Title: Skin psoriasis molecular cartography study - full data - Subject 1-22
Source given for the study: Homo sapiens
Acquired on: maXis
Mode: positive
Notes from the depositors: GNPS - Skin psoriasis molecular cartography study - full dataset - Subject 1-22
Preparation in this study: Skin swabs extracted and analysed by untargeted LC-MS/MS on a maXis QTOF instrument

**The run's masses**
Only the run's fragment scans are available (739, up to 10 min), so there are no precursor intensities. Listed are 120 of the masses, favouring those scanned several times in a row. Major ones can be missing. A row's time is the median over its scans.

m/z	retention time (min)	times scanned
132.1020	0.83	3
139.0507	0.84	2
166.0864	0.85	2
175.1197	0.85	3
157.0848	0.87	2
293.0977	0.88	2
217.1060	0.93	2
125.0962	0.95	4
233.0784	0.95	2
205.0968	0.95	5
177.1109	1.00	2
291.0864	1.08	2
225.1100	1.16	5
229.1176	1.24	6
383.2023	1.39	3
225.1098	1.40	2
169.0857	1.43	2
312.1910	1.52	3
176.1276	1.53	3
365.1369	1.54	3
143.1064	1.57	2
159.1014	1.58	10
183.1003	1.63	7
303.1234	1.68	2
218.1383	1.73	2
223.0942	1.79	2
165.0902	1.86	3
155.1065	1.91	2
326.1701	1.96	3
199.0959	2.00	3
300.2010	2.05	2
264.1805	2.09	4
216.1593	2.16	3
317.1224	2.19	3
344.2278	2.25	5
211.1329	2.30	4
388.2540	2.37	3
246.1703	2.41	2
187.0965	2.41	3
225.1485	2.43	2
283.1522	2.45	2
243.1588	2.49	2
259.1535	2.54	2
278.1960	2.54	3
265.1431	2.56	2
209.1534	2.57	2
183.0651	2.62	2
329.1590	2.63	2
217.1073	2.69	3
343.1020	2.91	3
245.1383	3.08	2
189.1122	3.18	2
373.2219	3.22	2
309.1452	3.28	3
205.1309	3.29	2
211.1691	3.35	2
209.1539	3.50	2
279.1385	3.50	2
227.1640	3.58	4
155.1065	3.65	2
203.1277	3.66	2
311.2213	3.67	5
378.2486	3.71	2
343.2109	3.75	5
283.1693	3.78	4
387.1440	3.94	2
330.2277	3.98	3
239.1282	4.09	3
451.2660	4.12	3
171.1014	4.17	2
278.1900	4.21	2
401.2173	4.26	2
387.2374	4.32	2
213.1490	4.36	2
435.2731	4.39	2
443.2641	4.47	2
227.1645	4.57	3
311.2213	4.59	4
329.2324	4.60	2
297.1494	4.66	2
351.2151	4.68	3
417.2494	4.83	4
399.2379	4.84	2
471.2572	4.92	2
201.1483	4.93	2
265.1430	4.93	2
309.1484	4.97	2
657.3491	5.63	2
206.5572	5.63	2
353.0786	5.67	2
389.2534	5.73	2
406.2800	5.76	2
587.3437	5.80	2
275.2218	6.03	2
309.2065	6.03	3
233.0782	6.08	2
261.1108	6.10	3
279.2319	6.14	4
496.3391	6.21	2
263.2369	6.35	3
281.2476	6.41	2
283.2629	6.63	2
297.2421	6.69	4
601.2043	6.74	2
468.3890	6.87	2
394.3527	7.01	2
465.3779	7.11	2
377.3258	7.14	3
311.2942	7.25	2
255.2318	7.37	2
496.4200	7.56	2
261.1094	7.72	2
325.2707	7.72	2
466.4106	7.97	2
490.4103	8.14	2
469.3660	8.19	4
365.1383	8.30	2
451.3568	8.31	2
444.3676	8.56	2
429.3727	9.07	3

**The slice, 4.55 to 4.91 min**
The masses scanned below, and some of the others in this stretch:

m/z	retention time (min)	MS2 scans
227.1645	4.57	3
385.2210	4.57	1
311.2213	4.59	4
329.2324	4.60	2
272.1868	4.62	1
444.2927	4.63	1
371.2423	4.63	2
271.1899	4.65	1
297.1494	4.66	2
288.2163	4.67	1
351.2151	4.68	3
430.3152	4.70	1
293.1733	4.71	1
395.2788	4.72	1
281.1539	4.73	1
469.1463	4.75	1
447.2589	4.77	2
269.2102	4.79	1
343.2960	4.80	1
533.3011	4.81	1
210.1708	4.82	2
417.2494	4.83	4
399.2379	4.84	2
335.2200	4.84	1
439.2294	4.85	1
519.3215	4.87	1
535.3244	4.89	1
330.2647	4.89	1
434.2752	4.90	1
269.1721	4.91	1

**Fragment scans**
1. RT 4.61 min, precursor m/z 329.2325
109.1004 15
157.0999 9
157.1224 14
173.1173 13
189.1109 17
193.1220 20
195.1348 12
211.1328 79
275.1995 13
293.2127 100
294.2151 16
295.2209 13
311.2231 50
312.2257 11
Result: Ion C18H33O5+, likely [M+H]+ of C18H32O5; structure open. Confidence 0.82.
Annotated peaks:
109.1004: C8H13+
157.0999: C12H13+
157.1224: C9H17O2+
173.1173: C9H17O3+
189.1109: C9H17O4+
211.1328: C12H19O3+
275.1995: C18H27O2+ loss of 3 H2O
293.2127: C18H29O3+ loss of 2 H2O
311.2231: C18H31O4+ loss of H2O

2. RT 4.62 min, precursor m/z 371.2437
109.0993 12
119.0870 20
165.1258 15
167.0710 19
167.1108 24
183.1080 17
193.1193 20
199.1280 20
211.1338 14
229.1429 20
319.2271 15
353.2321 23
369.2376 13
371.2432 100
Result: Tentative composition C20H35O6+. This scan alone may not settle the call.

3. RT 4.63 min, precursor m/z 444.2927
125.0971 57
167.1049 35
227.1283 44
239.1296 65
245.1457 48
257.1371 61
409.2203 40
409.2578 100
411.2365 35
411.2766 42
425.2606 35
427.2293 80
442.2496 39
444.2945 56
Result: Mass differences fit H2O + NH3 to 409.2578. By mass alone: 125.0971 C8H13O+.

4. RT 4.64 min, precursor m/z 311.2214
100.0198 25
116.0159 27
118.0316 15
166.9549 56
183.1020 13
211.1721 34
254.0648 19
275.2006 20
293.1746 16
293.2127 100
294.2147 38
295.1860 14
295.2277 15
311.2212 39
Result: Ion C18H31O4+, likely [M+H]+ of C18H30O4; structure open.

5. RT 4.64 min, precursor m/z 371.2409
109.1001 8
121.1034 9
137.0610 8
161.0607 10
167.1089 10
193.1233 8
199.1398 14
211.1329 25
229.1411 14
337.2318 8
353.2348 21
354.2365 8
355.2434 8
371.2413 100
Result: Tentative composition C20H35O6+. This scan alone may not settle the call.

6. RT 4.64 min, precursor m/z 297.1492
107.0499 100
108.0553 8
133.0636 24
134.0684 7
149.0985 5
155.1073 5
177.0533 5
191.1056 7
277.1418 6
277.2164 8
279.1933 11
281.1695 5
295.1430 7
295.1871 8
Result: Ion C19H21O3+, likely [M+H]+ of C19H20O3; structure open. Confidence 0.76.
Annotated peaks:
107.0499: C7H7O+
133.0636: C9H9O+
155.1073: C9H15O2+
177.0533: C10H9O3+
191.1056: C12H15O2+
Ranked candidates for C19H20O3 [M+H]+:
Platyphyllenone, O=C(C=CCCc1ccc(O)cc1)CCc1ccc(O)cc1 (0.18)
other (0.82)

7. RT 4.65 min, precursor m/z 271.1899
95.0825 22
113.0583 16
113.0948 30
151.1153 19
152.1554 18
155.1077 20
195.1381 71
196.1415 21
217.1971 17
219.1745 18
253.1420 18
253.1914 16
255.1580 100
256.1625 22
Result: Tentative composition C15H27O4+.

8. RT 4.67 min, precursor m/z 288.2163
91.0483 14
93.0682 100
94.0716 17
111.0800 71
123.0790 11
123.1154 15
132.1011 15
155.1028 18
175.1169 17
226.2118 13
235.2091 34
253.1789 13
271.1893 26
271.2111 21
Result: The ion is C15H30NO4+.

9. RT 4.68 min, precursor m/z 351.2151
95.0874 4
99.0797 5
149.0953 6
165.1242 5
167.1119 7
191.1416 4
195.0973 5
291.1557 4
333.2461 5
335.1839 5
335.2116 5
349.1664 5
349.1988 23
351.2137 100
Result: Appears at about the same time as scan 1, and together they fit one molecule, C18H32O5, as [M+H]+ there and [M+Na]+ here. Going by this scan only: Tentative composition C20H31O5+. This scan alone may not settle the call.

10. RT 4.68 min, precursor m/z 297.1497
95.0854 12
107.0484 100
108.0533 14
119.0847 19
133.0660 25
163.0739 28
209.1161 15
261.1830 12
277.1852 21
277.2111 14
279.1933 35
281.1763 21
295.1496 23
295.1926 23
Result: Tentative composition C19H21O3+. This scan alone may not settle the call.

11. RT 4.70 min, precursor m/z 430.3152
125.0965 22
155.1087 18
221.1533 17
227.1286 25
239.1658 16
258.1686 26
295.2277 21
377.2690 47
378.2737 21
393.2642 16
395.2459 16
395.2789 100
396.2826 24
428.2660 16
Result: Tentative composition C23H44NO6+. Confidence 0.60.
Annotated peaks:
125.0965: C8H13O+
221.1533: C14H21O2+
227.1286: C12H19O4+
258.1686: C13H24NO4+
295.2277: C18H31O3+
377.2690: C23H37O4+ loss of 2 H2O + NH3
395.2789: C23H39O5+ loss of H2O + NH3

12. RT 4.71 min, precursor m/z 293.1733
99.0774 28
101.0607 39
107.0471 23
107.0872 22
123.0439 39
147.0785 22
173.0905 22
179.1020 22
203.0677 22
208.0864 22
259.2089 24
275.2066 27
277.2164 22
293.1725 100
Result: Tentative composition C17H25O4+. The call may need more than this one scan.

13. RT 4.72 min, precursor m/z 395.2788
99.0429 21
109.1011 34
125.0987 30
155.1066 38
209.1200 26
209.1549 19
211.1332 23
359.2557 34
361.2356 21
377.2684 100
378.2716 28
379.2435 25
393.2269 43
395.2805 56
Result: Tentative composition C23H39O5+. Confidence 0.87.
Annotated peaks:
99.0429: C5H7O2+
109.1011: C8H13+
155.1066: C9H15O2+
209.1549: C13H21O2+
211.1332: C12H19O3+
359.2557: C23H35O3+ loss of 2 H2O
361.2356: C22H33O4+
377.2684: C23H37O4+ loss of H2O
395.2805: C23H39O5+ (precursor)

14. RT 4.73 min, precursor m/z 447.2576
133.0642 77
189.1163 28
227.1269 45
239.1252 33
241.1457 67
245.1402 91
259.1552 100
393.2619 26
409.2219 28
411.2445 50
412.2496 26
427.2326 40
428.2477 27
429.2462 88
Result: Tentative composition C22H39O9+. This scan alone may not settle the call.

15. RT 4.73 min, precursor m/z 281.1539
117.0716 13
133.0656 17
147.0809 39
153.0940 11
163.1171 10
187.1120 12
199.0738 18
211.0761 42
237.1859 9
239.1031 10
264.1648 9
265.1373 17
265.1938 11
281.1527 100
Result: Tentative composition C19H21O2+.

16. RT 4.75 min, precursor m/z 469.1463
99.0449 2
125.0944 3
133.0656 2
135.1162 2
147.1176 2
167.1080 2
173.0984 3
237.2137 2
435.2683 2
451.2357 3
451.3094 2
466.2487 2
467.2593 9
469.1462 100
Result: By mass alone: 147.1176 C11H15+, 135.1162 C10H15+, 99.0449 C5H7O2+.

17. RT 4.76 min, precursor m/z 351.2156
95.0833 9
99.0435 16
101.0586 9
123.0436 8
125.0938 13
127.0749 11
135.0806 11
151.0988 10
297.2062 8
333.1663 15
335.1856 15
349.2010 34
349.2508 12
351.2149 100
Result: Comes out with scan 1, and the two masses fit one molecule, C18H32O5, as [M+H]+ there and [M+Na]+ here. Going by this scan only: Tentative composition C20H31O5+.

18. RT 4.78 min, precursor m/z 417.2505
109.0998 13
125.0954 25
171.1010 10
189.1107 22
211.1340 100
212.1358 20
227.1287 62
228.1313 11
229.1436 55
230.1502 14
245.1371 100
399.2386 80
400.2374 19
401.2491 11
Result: Tentative composition C21H37O8+. This ion alone may not settle the call. Confidence 0.58.
Annotated peaks:
109.0998: C8H13+
125.0954: C8H13O+
171.1010: C9H15O3+
189.1107: C9H17O4+
211.1340: C12H19O3+
227.1287: C12H19O4+
229.1436: C12H21O4+
245.1371: C12H21O5+
399.2386: C21H35O7+ loss of H2O

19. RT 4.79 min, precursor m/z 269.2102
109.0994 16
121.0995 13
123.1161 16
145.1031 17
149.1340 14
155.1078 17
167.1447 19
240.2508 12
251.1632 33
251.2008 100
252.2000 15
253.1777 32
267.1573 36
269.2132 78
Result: Tentative composition C16H29O3+.

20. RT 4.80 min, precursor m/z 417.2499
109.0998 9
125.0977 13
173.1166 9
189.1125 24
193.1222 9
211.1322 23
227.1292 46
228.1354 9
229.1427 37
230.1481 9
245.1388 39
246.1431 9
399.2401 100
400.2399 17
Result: Tentative composition C21H37O8+. This ion alone may not settle the call. Confidence 0.63.
Annotated peaks:
173.1166: C9H17O3+
189.1125: C9H17O4+
193.1222: C12H17O2+
211.1322: C12H19O3+
227.1292: C12H19O4+
229.1427: C12H21O4+
245.1388: C12H21O5+
399.2401: C21H35O7+ loss of H2O

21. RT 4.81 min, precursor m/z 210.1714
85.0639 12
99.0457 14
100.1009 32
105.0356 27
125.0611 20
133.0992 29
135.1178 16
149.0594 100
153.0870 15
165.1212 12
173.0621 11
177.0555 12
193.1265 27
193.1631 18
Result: Not annotated.

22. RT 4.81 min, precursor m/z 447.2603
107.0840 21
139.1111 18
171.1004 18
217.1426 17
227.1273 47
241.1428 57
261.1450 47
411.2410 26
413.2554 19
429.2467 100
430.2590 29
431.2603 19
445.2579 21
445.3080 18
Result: Tentative composition C23H35N4O5+. Confidence 0.59.
Annotated peaks:
139.1111: C9H15O+
171.1004: C9H15O3+
217.1426: C11H21O4+
261.1450: C11H21N2O5+
411.2410: C23H31N4O3+ loss of 2 H2O
429.2467: C23H33N4O4+ loss of H2O
430.2590: C23H34N4O4+•
Ranked candidates for C23H34N4O5 [M+H]+:
CC(C)(C)c1ccnc(NC2COC3C(NC(=O)CC4(CC(=O)O)CCCC4)COC23)n1 (0.20)
CNC(=N)[N+]1=CCC(CNCCO)C2(C1)C1CCC(C)C23CC(O)(C=O)C(C(=O)[O-])=C3C1 (0.04)
other (0.76)

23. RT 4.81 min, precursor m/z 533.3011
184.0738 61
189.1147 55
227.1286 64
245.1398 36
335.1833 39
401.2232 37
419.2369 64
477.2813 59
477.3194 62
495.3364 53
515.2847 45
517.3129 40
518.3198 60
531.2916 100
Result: No annotation.

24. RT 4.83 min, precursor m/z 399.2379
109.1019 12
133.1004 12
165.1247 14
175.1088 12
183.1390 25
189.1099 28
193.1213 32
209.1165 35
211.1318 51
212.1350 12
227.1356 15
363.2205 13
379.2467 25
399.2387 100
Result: Tentative composition C21H35O7+.

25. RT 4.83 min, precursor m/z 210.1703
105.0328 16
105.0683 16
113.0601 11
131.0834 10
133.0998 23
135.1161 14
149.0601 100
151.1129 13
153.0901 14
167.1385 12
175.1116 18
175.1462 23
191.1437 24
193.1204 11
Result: Not annotated.

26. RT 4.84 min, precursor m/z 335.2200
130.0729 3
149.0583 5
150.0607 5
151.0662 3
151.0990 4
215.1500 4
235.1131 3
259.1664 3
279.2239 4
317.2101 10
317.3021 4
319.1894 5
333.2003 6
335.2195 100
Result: Tentative composition C20H31O4+. This scan alone may not settle the call.

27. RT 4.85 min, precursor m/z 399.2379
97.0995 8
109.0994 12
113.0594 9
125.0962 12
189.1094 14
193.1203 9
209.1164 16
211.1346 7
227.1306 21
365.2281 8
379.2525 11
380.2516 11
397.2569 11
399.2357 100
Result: Tentative composition C21H35O7+. This scan alone may not settle the call.

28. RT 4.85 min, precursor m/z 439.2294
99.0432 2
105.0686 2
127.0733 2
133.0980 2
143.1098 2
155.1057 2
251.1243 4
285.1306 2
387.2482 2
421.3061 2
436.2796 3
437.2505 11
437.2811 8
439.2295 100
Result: Tentative composition C21H36NaO8+. This ion alone may not settle the call.

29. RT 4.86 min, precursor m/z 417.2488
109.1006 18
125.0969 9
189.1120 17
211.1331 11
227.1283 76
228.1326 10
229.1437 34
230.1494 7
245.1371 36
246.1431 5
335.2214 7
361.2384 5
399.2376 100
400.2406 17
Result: Tentative composition C21H37O8+. This ion alone may not settle the call. Confidence 0.64.
Annotated peaks:
109.1006: C8H13+
125.0969: C8H13O+
189.1120: C9H17O4+
211.1331: C12H19O3+
227.1283: C12H19O4+
229.1437: C12H21O4+
245.1371: C12H21O5+
335.2214: C20H31O4+
399.2376: C21H35O7+ loss of H2O

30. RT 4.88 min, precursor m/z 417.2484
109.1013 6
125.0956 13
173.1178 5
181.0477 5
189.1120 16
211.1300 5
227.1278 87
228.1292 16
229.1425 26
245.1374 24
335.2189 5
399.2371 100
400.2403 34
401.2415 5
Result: Mass differences fit H2O to 399.2371. By mass alone: 109.1013 C8H13+.

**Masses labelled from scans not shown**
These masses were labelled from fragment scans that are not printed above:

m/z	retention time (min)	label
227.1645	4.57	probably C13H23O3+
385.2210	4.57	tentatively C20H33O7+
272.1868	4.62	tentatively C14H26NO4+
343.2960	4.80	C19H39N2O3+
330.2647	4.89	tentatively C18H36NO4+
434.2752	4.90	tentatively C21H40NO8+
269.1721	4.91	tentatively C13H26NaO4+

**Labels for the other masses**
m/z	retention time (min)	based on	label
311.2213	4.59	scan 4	probably C18H30O4 [M+H]+
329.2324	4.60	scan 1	probably C18H32O5 [M+H]+
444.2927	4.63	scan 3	not assigned
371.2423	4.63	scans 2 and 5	tentatively C20H35O6+
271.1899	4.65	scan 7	tentatively C15H27O4+
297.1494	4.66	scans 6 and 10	probably C19H20O3 [M+H]+
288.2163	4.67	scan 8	probably C15H30NO4+
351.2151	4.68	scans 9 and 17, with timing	tentatively C20H31O5+, though it may just be [M+Na]+ of the molecule that gives 329.2324 (C18H32O5)
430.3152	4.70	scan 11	tentatively C23H44NO6+
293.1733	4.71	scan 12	tentatively C17H25O4+
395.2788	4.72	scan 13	tentatively C23H39O5+
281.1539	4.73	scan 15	tentatively C19H21O2+
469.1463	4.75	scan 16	not assigned
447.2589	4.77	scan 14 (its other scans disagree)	tentatively C22H39O9+
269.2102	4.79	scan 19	tentatively C16H29O3+
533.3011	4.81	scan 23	not assigned
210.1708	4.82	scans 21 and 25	not assigned
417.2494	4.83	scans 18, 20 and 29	tentatively C21H37O8+
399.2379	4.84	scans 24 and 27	tentatively C21H35O7+
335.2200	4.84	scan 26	tentatively C20H31O4+
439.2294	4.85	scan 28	tentatively C21H36NaO8+
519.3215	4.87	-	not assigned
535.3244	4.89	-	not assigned